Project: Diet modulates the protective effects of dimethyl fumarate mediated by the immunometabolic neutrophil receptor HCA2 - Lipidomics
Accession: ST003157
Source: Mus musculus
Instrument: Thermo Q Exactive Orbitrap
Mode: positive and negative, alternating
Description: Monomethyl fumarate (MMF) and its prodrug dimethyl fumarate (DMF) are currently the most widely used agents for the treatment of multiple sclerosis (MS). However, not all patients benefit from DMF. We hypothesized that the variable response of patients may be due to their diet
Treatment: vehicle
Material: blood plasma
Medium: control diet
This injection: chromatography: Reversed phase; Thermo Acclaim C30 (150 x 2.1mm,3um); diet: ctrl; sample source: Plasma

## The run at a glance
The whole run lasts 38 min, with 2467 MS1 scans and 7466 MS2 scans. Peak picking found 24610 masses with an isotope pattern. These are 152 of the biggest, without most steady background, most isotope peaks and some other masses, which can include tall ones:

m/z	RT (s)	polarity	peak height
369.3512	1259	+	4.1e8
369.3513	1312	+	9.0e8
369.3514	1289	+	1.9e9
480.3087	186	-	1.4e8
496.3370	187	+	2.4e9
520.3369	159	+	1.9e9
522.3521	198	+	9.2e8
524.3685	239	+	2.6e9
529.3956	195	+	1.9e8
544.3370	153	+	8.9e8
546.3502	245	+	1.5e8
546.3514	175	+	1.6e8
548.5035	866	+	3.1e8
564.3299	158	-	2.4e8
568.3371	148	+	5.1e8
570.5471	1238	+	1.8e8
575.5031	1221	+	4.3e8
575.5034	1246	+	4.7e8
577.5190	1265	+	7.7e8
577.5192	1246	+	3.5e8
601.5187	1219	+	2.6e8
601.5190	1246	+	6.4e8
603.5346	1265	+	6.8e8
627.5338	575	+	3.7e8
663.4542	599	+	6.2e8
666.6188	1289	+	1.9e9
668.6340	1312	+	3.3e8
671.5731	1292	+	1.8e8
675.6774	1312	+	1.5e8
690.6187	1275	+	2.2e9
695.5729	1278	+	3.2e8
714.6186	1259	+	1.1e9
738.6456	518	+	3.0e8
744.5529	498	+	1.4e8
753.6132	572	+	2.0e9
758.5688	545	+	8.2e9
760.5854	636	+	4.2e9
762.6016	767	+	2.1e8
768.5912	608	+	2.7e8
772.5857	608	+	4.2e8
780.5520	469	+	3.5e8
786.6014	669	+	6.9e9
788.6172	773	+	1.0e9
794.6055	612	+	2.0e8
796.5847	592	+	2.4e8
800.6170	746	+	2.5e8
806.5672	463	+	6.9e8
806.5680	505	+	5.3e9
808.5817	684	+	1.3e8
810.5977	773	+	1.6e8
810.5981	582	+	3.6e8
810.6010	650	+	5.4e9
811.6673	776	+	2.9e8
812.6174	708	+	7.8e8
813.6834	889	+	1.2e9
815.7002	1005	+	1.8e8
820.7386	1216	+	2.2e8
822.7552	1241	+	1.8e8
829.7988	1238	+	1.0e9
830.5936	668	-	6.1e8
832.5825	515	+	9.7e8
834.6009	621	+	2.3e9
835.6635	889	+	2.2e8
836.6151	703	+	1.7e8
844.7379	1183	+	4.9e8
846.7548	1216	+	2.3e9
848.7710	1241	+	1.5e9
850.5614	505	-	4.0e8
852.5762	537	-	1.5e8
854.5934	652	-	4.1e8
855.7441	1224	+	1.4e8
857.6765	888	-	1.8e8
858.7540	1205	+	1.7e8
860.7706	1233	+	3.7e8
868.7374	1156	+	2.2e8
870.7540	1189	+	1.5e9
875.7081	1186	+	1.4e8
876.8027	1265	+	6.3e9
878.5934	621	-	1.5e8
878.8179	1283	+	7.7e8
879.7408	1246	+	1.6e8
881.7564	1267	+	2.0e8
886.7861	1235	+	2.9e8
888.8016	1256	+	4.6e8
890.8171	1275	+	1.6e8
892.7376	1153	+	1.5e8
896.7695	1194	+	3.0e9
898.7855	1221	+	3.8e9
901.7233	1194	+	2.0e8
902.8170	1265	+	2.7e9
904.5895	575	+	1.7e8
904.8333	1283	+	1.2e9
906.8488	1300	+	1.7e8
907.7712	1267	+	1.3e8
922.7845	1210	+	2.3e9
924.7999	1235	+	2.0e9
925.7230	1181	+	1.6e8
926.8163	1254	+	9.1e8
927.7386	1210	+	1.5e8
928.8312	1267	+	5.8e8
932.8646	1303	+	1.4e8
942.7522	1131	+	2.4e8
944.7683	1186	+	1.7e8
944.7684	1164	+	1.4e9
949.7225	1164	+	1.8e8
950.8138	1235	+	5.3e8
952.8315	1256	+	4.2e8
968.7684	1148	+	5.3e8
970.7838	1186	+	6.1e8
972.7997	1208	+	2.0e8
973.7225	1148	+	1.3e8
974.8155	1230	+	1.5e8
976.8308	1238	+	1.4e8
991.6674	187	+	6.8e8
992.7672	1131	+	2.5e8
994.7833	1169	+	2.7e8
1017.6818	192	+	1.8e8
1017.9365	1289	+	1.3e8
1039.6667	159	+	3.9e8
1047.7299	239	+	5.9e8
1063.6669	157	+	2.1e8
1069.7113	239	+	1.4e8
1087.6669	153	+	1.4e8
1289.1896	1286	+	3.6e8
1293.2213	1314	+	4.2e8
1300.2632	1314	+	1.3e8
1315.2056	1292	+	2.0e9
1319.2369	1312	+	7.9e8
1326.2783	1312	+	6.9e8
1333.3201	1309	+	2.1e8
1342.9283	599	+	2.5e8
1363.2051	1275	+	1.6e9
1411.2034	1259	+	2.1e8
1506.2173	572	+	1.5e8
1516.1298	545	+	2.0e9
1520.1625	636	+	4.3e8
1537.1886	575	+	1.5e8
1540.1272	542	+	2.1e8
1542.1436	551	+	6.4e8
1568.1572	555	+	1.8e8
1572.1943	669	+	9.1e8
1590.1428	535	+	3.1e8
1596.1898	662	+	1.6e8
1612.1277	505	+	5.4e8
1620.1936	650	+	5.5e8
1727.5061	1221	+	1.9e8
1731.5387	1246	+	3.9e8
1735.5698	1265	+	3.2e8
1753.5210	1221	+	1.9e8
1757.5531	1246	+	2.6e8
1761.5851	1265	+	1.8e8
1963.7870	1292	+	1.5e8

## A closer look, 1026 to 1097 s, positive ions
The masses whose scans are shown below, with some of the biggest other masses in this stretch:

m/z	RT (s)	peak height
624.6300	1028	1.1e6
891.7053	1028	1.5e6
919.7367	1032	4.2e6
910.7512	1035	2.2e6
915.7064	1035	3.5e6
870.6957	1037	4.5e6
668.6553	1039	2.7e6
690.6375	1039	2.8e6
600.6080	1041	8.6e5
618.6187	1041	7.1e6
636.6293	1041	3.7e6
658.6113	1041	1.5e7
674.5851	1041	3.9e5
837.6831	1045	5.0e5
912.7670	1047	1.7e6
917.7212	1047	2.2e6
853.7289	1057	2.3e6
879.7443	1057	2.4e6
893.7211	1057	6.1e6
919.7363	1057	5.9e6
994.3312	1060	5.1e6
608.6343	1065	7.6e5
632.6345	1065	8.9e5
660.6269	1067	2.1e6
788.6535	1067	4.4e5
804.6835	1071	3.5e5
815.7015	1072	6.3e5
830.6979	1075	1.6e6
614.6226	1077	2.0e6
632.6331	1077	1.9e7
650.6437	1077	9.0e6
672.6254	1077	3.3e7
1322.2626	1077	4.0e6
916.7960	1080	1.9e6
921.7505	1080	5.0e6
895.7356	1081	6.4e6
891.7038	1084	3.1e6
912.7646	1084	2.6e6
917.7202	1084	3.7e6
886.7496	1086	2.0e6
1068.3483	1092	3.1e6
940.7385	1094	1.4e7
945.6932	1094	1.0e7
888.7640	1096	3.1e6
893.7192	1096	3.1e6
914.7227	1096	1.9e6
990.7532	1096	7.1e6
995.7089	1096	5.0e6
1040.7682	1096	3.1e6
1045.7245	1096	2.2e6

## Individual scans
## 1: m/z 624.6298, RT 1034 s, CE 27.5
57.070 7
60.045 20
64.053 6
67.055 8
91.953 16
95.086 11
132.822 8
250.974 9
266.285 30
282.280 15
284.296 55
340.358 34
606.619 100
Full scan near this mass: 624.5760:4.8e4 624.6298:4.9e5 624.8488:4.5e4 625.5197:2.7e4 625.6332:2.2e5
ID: Probably Cer 40:0;O2, C40H81NO3, as [M+H]+.
Peaks: 606.619 C40H80NO2+ loss of H2O | 340.358 C22H46NO+ | 284.296 C18H38NO+ | 282.280 C18H36NO+ | 266.285 C18H36N+ | 95.086 C7H11+ | 67.055 C5H7+ | 60.045 C2H6NO+ | 57.070 C4H9+

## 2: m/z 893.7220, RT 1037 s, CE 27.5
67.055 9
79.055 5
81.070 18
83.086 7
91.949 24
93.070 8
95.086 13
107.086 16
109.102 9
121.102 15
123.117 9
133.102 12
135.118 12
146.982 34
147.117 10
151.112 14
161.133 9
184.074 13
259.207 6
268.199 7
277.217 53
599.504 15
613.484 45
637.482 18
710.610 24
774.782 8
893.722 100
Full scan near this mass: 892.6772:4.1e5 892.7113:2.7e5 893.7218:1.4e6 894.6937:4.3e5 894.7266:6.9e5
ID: Tentative composition C55H98NaO7+. This spectrum alone may not be enough to confirm it.
Peaks: 893.722 precursor | 637.482 C39H66NaO5+ | 277.217 C18H29O2+ | 259.207 C18H27O+ | 161.133 C12H17+ | 151.112 C10H15O+ | 147.117 C11H15+ | 135.118 C10H15+ | 133.102 C10H13+ | 123.117 C9H15+ | 121.102 C9H13+ | 109.102 C8H13+ | 107.086 C8H11+ | 95.086 C7H11+ | 93.070 C7H9+ | 83.086 C6H11+ | 81.070 C6H9+ | 79.055 C6H7+ | 67.055 C5H7+

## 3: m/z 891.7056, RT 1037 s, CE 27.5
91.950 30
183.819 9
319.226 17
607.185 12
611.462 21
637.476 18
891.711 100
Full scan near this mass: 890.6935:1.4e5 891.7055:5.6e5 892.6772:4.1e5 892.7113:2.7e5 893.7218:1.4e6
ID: Tentative composition C55H96NaO7+. This scan alone may not settle the call.

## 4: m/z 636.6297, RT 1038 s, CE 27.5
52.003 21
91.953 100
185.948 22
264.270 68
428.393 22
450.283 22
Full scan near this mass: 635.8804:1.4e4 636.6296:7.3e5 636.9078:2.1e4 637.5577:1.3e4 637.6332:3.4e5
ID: Tentative composition C41H82NO3+. Much of the strong signal is not assigned to this ion.

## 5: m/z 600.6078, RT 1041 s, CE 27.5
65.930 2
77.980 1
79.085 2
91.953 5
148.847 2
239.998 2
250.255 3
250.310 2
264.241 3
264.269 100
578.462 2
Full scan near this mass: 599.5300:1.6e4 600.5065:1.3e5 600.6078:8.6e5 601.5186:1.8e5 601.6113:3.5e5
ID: Tentatively the lipid Cer 41:1;O2 (C41H81NO3, [M+H-2H2O]+). This ion alone may not settle the call.
Peaks: 264.269 C18H34N+

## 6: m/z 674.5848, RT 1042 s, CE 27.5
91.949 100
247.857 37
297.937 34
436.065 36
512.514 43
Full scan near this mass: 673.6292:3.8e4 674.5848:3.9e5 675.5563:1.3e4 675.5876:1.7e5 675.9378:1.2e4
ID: Appears at about the same time as scan 4, and together they fit one molecule, C41H81NO3, as [M+H]+ there and [M+K]+ here. Without that clue: Likely inorganic or metal-containing ion.

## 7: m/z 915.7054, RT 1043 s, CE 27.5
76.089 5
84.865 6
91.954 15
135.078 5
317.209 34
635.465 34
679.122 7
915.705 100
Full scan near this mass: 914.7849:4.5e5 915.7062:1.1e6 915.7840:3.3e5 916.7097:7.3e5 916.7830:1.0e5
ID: Tentative composition C57H96NaO7+.
Peaks: 915.705 precursor | 317.209 C18H30NaO3+ | 135.078 C7H12NaO+

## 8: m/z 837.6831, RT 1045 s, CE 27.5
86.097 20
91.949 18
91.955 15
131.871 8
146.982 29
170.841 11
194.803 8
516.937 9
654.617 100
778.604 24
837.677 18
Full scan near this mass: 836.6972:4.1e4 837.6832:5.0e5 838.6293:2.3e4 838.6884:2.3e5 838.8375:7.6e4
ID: Probably SM 42:1;O2, C47H95N2O6P, as [M+Na]+.
Peaks: 837.677 precursor | 146.982 C2H5NaO4P+ | 86.097 C5H12N+

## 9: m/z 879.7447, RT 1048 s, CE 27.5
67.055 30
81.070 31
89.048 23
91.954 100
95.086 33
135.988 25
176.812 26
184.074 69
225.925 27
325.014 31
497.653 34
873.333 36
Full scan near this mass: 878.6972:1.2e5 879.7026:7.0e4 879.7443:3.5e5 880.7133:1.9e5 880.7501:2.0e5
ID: Low-mass fragments fit 95.086 C7H11+, 81.070 C6H9+, 67.055 C5H7+.

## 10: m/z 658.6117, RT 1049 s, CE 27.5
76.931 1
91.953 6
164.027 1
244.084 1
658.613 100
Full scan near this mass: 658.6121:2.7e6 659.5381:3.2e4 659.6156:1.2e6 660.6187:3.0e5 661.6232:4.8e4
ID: Appears at about the same time as scan 4, and the two masses fit one molecule, C41H81NO3, as [M+H]+ there and [M+Na]+ here. From this scan alone: Likely inorganic or metal-containing ion.

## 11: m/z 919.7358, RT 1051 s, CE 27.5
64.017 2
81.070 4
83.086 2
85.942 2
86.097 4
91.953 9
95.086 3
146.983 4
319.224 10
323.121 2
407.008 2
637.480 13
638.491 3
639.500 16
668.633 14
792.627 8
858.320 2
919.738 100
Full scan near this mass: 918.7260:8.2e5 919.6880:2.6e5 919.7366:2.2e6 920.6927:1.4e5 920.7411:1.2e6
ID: Low-mass fragments fit 95.086 C7H11+, 86.097 C5H12N+, 83.086 C6H11+, 81.070 C6H9+. Commonly read as 86.097 (leucine or isoleucine immonium), though other structures fit.

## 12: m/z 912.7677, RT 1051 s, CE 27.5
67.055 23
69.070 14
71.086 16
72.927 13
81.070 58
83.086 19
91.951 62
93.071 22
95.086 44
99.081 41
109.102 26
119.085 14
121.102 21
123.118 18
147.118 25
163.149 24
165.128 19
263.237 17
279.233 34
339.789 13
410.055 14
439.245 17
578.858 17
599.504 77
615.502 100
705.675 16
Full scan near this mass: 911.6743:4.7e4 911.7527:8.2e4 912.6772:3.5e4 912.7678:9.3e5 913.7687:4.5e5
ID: Tentative composition C57H102NO7+.
Peaks: 705.675 C46H89O4+ | 615.502 C39H67O5+ | 599.504 C39H67O4+ | 279.233 C18H31O2+ | 263.237 C18H31O+ | 165.128 C11H17O+ | 163.149 C12H19+ | 147.118 C11H15+ | 123.118 C9H15+ | 121.102 C9H13+ | 119.085 C9H11+ | 109.102 C8H13+ | 99.081 C6H11O+ | 95.086 C7H11+ | 93.071 C7H9+ | 83.086 C6H11+ | 81.070 C6H9+ | 71.086 C5H11+ | 69.070 C5H9+ | 67.055 C5H7+

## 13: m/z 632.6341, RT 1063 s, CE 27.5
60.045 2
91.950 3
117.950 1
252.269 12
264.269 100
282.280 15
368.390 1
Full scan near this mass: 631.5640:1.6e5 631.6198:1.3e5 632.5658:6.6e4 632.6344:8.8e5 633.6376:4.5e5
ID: ceramide; Cer 18:1;O2/24:0; C42H83NO3; [M+H-H2O]+.
Peaks: 282.280 C18H36NO+ | 264.269 C18H34N+ | 252.269 C17H34N+

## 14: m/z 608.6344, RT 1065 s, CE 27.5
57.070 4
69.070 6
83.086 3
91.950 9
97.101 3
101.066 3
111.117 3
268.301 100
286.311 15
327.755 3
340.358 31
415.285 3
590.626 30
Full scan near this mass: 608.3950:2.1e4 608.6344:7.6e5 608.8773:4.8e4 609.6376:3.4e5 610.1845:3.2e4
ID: Likely formula C40H81NO2 ([M+H]+, ion C40H82NO2+).
Peaks: 590.626 C40H80NO+ loss of H2O | 340.358 C22H46NO+ | 286.311 C18H40NO+ | 268.301 C18H38N+ | 69.070 C5H9+

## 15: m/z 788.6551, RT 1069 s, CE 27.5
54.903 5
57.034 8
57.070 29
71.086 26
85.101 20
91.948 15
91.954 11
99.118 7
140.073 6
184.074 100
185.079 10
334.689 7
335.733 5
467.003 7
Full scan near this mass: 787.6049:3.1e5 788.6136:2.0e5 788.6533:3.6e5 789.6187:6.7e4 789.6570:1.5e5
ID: ether phosphatidylcholine; PC O-37:1; C45H90NO7P; [M+H]+.
Peaks: 184.074 C5H15NO4P+ | 99.118 C7H15+ | 85.101 C6H13+ | 71.086 C5H11+ | 57.070 C4H9+ | 57.034 C3H5O+

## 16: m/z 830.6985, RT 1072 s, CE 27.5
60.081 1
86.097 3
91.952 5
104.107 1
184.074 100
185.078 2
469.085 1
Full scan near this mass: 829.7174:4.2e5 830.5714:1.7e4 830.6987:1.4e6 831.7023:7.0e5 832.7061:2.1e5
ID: ether phosphatidylcholine; PC O-40:1; C48H96NO7P; [M+H]+.
Peaks: 184.074 C5H15NO4P+

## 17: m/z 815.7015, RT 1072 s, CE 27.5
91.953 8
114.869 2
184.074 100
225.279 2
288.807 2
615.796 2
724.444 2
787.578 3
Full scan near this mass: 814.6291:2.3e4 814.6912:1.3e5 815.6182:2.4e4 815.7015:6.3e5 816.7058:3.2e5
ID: Lipid: SM 42:1;O2 (C47H95N2O6P, [M+H]+).
Peaks: 184.074 C5H15NO4P+

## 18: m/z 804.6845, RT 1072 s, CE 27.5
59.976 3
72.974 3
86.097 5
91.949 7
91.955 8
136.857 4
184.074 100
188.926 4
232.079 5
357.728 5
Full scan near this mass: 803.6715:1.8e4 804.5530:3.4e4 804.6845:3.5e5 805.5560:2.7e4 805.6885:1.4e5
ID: [M+H]+ of PC O-38:0, C46H94NO7P (rule-based lipid annotation).
Peaks: 184.074 C5H15NO4P+ | 86.097 C5H12N+

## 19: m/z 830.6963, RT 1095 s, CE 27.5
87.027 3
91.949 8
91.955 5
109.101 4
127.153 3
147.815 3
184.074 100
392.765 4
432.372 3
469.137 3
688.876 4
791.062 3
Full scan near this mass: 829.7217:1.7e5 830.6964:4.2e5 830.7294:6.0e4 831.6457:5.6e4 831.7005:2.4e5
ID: Level 3: PC O-40:1 | C48H96NO7P | [M+H]+.
Peaks: 184.074 C5H15NO4P+

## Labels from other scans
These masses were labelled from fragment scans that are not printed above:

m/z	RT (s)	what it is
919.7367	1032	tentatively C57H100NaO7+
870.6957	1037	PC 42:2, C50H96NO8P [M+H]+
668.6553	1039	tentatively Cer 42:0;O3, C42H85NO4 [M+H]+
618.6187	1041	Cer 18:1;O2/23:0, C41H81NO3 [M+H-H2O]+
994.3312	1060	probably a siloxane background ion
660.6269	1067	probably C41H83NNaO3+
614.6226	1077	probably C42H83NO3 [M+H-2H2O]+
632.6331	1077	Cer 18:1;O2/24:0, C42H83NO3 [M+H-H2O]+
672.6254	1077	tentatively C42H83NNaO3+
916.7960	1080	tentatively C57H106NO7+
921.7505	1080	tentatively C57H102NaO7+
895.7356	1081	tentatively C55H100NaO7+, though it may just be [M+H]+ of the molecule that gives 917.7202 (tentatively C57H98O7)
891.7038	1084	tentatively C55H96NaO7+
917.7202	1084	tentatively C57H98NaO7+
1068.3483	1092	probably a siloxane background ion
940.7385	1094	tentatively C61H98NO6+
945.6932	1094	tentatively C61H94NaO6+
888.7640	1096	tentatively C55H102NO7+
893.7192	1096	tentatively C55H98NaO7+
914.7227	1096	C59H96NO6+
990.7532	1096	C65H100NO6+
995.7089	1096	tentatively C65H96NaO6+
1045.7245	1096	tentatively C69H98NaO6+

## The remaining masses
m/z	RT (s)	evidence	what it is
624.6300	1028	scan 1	likely Cer 40:0;O2, C40H81NO3 [M+H]+
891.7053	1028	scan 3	tentatively C55H96NaO7+
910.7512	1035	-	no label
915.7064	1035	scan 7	tentatively C57H96NaO7+
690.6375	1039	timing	probably [M+Na]+ of the molecule that gives 668.6553 (tentatively Cer 42:0;O3)
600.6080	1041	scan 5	tentatively Cer 41:1;O2, C41H81NO3 [M+H-2H2O]+
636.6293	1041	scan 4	tentatively C41H82NO3+ (the spectrum may be mixed), which with 658.6113 and 674.5851 fits [M+H]+ of C41H81NO3
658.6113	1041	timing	probably [M+Na]+ of the molecule that gives 636.6293 (tentatively C41H81NO3)
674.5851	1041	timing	probably [M+K]+ of the molecule that gives 636.6293 (tentatively C41H81NO3)
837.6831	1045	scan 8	likely SM 42:1;O2, C47H95N2O6P [M+Na]+
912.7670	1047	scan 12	tentatively C57H102NO7+
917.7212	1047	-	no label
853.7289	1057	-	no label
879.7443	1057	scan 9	no label
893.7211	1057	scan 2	tentatively C55H98NaO7+
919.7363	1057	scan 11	no label
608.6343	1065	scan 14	probably C40H81NO2 [M+H]+
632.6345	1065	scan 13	Cer 18:1;O2/24:0, C42H83NO3 [M+H-H2O]+
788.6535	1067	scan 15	PC O-37:1, C45H90NO7P [M+H]+
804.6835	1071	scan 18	PC O-38:0, C46H94NO7P [M+H]+
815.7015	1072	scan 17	SM 42:1;O2, C47H95N2O6P [M+H]+
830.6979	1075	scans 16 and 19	PC O-40:1, C48H96NO7P [M+H]+
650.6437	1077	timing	probably [M+H]+ of the molecule that gives 672.6254 (tentatively C42H83NO3)
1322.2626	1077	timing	probably [2M+Na]+ of the molecule that gives 632.6331 (Cer 18:1;O2/24:0)
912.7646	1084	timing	probably [M+NH4]+ of the molecule that gives 917.7202 (tentatively C57H98O7)
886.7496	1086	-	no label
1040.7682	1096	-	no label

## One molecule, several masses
- At 1039 s, 2 masses probably come from one molecule, tentatively Cer 42:0;O3 (C42H85NO4): 668.6553 [M+H]+ and 690.6375 [M+Na]+.
- At 1041 s, 3 masses probably come from one molecule, C41H81NO3: 636.6293 [M+H]+, 658.6113 [M+Na]+ and 674.5851 [M+K]+.
- At 1077 s, 2 masses probably come from one molecule, Cer 18:1;O2/24:0 (C42H83NO3): 632.6331 [M+H-H2O]+ and 1322.2626 [2M+Na]+.
- At 1077 s, 2 masses probably come from one molecule, C42H83NO3: 672.6254 [M+Na]+ and 650.6437 [M+H]+.
- At 1084 s, 2 masses probably come from one molecule, C57H98O7: 917.7202 [M+Na]+ and 912.7646 [M+NH4]+.